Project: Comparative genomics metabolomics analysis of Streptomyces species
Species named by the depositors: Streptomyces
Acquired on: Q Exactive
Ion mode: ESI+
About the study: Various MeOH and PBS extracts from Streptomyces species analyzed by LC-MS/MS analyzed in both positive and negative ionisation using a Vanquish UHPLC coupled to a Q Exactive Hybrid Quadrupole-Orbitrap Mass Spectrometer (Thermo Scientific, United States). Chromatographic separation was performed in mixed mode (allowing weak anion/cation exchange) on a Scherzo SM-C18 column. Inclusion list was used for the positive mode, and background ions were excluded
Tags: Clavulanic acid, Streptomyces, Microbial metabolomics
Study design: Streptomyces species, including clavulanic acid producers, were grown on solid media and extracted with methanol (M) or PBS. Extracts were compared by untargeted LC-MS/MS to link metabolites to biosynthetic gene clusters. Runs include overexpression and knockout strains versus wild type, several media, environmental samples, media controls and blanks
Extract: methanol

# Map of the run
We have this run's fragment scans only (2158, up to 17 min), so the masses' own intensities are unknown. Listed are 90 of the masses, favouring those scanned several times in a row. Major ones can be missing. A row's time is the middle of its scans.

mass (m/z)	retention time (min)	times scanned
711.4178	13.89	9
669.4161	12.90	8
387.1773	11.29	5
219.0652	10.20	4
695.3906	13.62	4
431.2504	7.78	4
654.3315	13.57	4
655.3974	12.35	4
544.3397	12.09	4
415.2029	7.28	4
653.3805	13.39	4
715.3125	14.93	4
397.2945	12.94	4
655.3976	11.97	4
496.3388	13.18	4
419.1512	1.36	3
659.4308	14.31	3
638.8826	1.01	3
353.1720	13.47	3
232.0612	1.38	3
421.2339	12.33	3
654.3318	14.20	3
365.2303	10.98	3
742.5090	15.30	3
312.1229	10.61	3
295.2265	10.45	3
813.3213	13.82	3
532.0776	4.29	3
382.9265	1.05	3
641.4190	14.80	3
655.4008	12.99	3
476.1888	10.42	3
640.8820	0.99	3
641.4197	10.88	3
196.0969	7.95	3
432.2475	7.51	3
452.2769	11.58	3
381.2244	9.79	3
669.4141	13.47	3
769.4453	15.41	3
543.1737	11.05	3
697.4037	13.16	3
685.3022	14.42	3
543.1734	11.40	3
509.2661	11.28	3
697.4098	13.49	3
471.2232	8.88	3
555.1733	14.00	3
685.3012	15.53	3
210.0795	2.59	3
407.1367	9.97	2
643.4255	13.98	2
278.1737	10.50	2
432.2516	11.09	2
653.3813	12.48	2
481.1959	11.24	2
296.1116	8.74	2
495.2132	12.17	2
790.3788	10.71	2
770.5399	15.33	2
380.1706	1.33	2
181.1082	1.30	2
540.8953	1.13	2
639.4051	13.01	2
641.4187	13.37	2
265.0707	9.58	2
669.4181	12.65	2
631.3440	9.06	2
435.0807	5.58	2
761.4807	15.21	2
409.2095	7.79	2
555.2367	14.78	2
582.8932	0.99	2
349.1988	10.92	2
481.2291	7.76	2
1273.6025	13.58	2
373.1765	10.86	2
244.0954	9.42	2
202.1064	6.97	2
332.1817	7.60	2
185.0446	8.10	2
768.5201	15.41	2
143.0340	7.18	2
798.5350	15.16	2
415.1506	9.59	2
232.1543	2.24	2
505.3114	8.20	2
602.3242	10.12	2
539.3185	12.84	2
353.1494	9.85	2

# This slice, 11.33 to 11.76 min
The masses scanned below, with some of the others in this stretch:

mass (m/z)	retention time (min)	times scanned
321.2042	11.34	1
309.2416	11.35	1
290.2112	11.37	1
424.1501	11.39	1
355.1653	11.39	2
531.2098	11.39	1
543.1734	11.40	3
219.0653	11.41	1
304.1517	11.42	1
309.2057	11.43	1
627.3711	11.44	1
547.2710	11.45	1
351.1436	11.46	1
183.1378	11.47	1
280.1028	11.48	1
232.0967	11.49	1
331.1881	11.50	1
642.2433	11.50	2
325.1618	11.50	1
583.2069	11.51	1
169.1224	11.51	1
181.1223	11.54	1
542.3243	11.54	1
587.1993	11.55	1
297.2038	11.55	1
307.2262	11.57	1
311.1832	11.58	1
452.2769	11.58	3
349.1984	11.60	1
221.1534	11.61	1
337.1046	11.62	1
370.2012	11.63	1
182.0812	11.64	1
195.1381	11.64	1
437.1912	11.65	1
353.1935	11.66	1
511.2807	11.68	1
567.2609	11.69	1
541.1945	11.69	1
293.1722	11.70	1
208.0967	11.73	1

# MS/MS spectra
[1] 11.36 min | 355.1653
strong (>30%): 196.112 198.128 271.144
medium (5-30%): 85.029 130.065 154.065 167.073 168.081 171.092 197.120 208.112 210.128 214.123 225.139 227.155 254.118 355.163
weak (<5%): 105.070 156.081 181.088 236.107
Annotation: Ion C20H23N2O4+, likely [M+H]+ of C20H22N2O4; structure open.
Assigned peaks: 355.163 C20H23N2O4+ (precursor) | 271.144 C16H19N2O2+ | 254.118 C16H16NO2+ | 236.107 C16H14NO+ | 227.155 C15H19N2+ | 225.139 C15H17N2+ | 214.123 C14H16NO+ | 210.128 C15H16N+ | 208.112 C15H14N+ | 198.128 C14H16N+ | 196.112 C14H14N+ | 171.092 C11H11N2+ | 168.081 C12H10N+ | 156.081 C11H10N+ | 154.065 C11H8N+ | 130.065 C9H8N+ | 105.070 C8H9+ | 85.029 C4H5O2+

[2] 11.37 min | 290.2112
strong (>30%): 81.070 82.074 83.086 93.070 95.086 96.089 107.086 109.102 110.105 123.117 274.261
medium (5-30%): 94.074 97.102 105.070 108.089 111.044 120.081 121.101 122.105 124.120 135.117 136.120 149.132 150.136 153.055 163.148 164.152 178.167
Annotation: Ion formula C18H28NO2+; adduct and structure open.
Assigned peaks: 163.148 C12H19+ | 149.132 C11H17+ | 135.117 C10H15+ | 123.117 C9H15+ | 121.101 C9H13+ | 120.081 C8H10N+ | 111.044 C6H7O2+ | 109.102 C8H13+ | 107.086 C8H11+ | 105.070 C8H9+ | 97.102 C7H13+ | 95.086 C7H11+ | 93.070 C7H9+ | 83.086 C6H11+ | 81.070 C6H9+

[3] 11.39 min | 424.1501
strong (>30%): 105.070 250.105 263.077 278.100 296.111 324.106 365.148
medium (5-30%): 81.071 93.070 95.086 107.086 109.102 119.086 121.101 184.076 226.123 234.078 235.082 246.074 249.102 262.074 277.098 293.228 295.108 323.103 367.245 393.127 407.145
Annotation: Mass differences fit C5H7NO3 to 295.108. Small ions: 121.101 C9H13+, 119.086 C9H11+, 109.102 C8H13+, 107.086 C8H11+, 105.070 C8H9+, 95.086 C7H11+, 93.070 C7H9+, 81.071 C6H9+. Formula: undetermined. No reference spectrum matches.

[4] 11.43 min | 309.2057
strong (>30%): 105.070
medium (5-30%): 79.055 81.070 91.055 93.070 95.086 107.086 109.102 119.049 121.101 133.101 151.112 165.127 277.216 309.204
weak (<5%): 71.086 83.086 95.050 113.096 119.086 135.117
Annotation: Ion formula C18H29O4+; adduct and structure open.
Assigned peaks: 309.204 C18H29O4+ (precursor) | 165.127 C11H17O+ | 151.112 C10H15O+ | 135.117 C10H15+ | 133.101 C10H13+ | 121.101 C9H13+ | 119.086 C9H11+ | 119.049 C8H7O+ | 113.096 C7H13O+ | 109.102 C8H13+ | 107.086 C8H11+ | 105.070 C8H9+ | 95.086 C7H11+ | 95.050 C6H7O+ | 93.070 C7H9+ | 91.055 C7H7+ | 83.086 C6H11+ | 81.070 C6H9+ | 79.055 C6H7+ | 71.086 C5H11+

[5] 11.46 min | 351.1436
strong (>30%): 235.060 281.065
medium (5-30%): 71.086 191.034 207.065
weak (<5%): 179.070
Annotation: Ion C18H23O7+, likely [M+H]+ of C18H22O7; structure open. Class: Isocoumarins and derivatives.
Assigned peaks: 281.065 C13H13O7+ | 235.060 C12H11O5+ | 207.065 C11H11O4+ | 191.034 C10H7O4+ | 179.070 C10H11O3+ | 71.086 C5H11+

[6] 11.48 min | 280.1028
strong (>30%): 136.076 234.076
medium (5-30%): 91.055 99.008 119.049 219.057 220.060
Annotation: Small ions: 99.008 C4H3O3+. Formula: undetermined. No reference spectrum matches.

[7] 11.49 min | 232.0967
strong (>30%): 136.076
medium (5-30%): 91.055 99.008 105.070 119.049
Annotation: Ion C13H14NO3+, likely [M+H]+ of C13H13NO3; structure open.
Assigned peaks: 136.076 C8H10NO+ | 119.049 C8H7O+ | 105.070 C8H9+ | 99.008 C4H3O3+ | 91.055 C7H7+

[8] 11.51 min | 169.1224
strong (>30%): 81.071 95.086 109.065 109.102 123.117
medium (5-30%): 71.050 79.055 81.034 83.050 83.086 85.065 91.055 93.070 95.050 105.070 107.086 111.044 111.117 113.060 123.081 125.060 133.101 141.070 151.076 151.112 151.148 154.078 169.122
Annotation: Ion formula C10H17O2+; adduct and structure open.
Assigned peaks: 169.122 C10H17O2+ (precursor) | 151.112 C10H15O+ | 133.101 C10H13+ | 125.060 C7H9O2+ | 123.117 C9H15+ | 123.081 C8H11O+ | 113.060 C6H9O2+ | 111.117 C8H15+ | 111.044 C6H7O2+ | 109.102 C8H13+ | 109.065 C7H9O+ | 107.086 C8H11+ | 105.070 C8H9+ | 95.086 C7H11+ | 95.050 C6H7O+ | 93.070 C7H9+ | 91.055 C7H7+ | 85.065 C5H9O+ | 83.086 C6H11+ | 83.050 C5H7O+ | 81.071 C6H9+ | 81.034 C5H5O+ | 79.055 C6H7+ | 71.050 C4H7O+

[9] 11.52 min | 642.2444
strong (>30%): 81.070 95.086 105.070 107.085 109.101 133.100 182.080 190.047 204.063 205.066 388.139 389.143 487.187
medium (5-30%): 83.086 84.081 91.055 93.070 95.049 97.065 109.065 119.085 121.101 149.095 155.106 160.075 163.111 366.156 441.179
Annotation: Small ions: 119.085 C9H11+, 105.070 C8H9+, 97.065 C6H9O+, 95.086 C7H11+, 95.049 C6H7O+, 93.070 C7H9+, 91.055 C7H7+, 84.081 C5H10N+, 83.086 C6H11+, 81.070 C6H9+. Formula: undetermined. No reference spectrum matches.

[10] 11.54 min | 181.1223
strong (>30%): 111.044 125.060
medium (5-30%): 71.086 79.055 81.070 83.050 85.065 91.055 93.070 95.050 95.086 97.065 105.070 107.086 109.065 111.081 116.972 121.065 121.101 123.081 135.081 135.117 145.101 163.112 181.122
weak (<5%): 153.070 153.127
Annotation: Ion C11H17O2+, likely [M+H]+ of C11H16O2; structure open.
Assigned peaks: 181.122 C11H17O2+ (precursor) | 163.112 C11H15O+ | 153.127 C10H17O+ | 145.101 C11H13+ | 135.117 C10H15+ | 135.081 C9H11O+ | 125.060 C7H9O2+ | 123.081 C8H11O+ | 121.101 C9H13+ | 121.065 C8H9O+ | 111.081 C7H11O+ | 111.044 C6H7O2+ | 109.065 C7H9O+ | 107.086 C8H11+ | 105.070 C8H9+ | 97.065 C6H9O+ | 95.086 C7H11+ | 95.050 C6H7O+ | 93.070 C7H9+ | 91.055 C7H7+ | 85.065 C5H9O+ | 83.050 C5H7O+ | 81.070 C6H9+ | 79.055 C6H7+ | 71.086 C5H11+

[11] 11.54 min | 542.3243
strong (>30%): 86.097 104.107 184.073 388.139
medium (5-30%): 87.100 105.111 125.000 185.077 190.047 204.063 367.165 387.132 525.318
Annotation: LPC 20:5, C28H48NO7P, [M+H]+; lysophosphatidylcholine by its class-specific fragments.
Assigned peaks: 204.063 C4H15NO6P+ | 190.047 C3H13NO6P+ | 184.073 C5H15NO4P+ | 125.000 C2H6O4P+ | 104.107 C5H14NO+ | 86.097 C5H12N+

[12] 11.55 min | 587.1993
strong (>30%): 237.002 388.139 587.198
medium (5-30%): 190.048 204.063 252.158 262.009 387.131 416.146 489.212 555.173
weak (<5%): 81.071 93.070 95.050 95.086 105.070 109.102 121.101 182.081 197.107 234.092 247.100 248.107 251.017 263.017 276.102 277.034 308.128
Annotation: Small ions: 121.101 C9H13+, 109.102 C8H13+, 105.070 C8H9+, 95.086 C7H11+, 93.070 C7H9+, 81.071 C6H9+. Formula: undetermined. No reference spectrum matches.

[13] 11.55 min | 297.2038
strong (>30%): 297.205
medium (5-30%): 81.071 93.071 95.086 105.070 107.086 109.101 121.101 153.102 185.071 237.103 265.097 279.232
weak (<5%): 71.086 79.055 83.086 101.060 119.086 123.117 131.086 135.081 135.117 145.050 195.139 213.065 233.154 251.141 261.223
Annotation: Small ions: 101.060 C5H9O2+, 95.086 C7H11+, 93.071 C7H9+, 83.086 C6H11+, 81.071 C6H9+, 79.055 C6H7+. Formula: undetermined. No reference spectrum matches.

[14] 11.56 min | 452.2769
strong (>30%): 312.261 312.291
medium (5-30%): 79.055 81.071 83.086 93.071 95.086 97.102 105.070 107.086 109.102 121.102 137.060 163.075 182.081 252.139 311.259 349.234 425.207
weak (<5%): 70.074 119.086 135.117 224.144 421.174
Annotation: Ion formula C21H43NO7P+; adduct and structure open. This scan alone may not settle the call.

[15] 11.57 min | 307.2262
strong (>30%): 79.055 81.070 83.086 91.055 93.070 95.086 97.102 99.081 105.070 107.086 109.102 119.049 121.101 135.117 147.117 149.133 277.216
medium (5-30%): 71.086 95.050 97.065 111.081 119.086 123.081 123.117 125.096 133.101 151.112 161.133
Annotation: A weak lead: MG 16:3, C19H32O4, [M+H-H2O]+.
Assigned peaks: 277.216 C18H29O2+ | 161.133 C12H17+ | 151.112 C10H15O+ | 149.133 C11H17+ | 147.117 C11H15+ | 135.117 C10H15+ | 133.101 C10H13+ | 125.096 C8H13O+ | 123.117 C9H15+ | 123.081 C8H11O+ | 121.101 C9H13+ | 119.086 C9H11+ | 119.049 C8H7O+ | 111.081 C7H11O+ | 109.102 C8H13+ | 107.086 C8H11+ | 105.070 C8H9+ | 99.081 C6H11O+ | 97.102 C7H13+ | 97.065 C6H9O+ | 95.086 C7H11+ | 95.050 C6H7O+ | 93.070 C7H9+ | 91.055 C7H7+ | 83.086 C6H11+ | 81.070 C6H9+ | 79.055 C6H7+ | 71.086 C5H11+

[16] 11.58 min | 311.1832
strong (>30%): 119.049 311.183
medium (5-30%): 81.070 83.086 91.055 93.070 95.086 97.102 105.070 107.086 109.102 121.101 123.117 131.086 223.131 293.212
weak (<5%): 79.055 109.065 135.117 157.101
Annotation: Best ion formula, uncertain: C15H28NaO5+. Another ion of the same compound would help confirm this.
Assigned peaks: 311.183 C15H28NaO5+ (precursor) | 223.131 C11H20NaO3+ | 157.101 C12H13+ | 135.117 C10H15+ | 131.086 C10H11+ | 123.117 C9H15+ | 121.101 C9H13+ | 119.049 C8H7O+ | 109.102 C8H13+ | 109.065 C7H9O+ | 107.086 C8H11+ | 105.070 C8H9+ | 97.102 C7H13+ | 95.086 C7H11+ | 93.070 C7H9+ | 91.055 C7H7+ | 83.086 C6H11+ | 81.070 C6H9+ | 79.055 C6H7+

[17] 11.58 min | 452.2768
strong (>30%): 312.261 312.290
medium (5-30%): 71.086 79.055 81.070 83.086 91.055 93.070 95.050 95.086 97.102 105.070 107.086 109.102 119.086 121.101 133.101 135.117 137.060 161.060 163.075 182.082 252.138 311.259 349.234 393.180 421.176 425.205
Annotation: A weak lead: LPE 16:1, C21H42NO7P, [M+H]+. This scan alone may not settle the call.
Assigned peaks: 312.290 C19H38NO2+ | 311.259 C19H35O3+ | 182.082 C9H12NO3+ | 163.075 C10H11O2+ | 161.060 C10H9O2+ | 137.060 C8H9O2+ | 135.117 C10H15+ | 133.101 C10H13+ | 121.101 C9H13+ | 119.086 C9H11+ | 109.102 C8H13+ | 107.086 C8H11+ | 105.070 C8H9+ | 97.102 C7H13+ | 95.086 C7H11+ | 95.050 C6H7O+ | 93.070 C7H9+ | 91.055 C7H7+ | 83.086 C6H11+ | 81.070 C6H9+ | 79.055 C6H7+ | 71.086 C5H11+

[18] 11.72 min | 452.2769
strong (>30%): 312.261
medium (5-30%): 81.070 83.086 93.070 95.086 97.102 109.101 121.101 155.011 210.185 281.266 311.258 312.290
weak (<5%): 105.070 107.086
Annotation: Best ion formula, uncertain: C21H43NO7P+.

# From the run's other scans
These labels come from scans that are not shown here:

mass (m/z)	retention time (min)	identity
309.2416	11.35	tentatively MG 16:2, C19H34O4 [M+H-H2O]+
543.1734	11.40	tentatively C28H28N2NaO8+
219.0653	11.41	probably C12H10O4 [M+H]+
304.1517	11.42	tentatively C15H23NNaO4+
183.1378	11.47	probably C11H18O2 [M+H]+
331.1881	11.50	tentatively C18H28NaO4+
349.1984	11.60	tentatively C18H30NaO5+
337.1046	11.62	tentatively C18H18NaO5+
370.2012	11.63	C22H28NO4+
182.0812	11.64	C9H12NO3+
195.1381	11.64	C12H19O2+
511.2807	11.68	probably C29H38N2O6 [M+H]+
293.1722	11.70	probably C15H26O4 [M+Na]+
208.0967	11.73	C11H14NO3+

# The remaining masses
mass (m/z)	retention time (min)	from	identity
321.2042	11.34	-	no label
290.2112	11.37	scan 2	C18H28NO2+
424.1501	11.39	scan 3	no label
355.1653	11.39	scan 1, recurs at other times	probably C20H22N2O4 [M+H]+ (perhaps background, or a peak's tail)
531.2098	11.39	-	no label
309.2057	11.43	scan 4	C18H29O4+
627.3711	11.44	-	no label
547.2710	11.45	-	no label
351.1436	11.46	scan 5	probably C18H22O7 [M+H]+
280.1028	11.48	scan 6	no label
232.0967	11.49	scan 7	probably C13H13NO3 [M+H]+
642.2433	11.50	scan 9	no label
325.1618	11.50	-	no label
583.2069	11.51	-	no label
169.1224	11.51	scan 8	C10H17O2+
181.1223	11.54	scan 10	probably C11H16O2 [M+H]+
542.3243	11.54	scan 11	LPC 20:5, C28H48NO7P [M+H]+
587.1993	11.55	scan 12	no label
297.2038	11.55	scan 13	no label
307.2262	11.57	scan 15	tentatively MG 16:3, C19H32O4 [M+H-H2O]+
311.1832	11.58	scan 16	tentatively C15H28NaO5+
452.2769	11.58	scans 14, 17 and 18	tentatively LPE 16:1, C21H42NO7P [M+H]+
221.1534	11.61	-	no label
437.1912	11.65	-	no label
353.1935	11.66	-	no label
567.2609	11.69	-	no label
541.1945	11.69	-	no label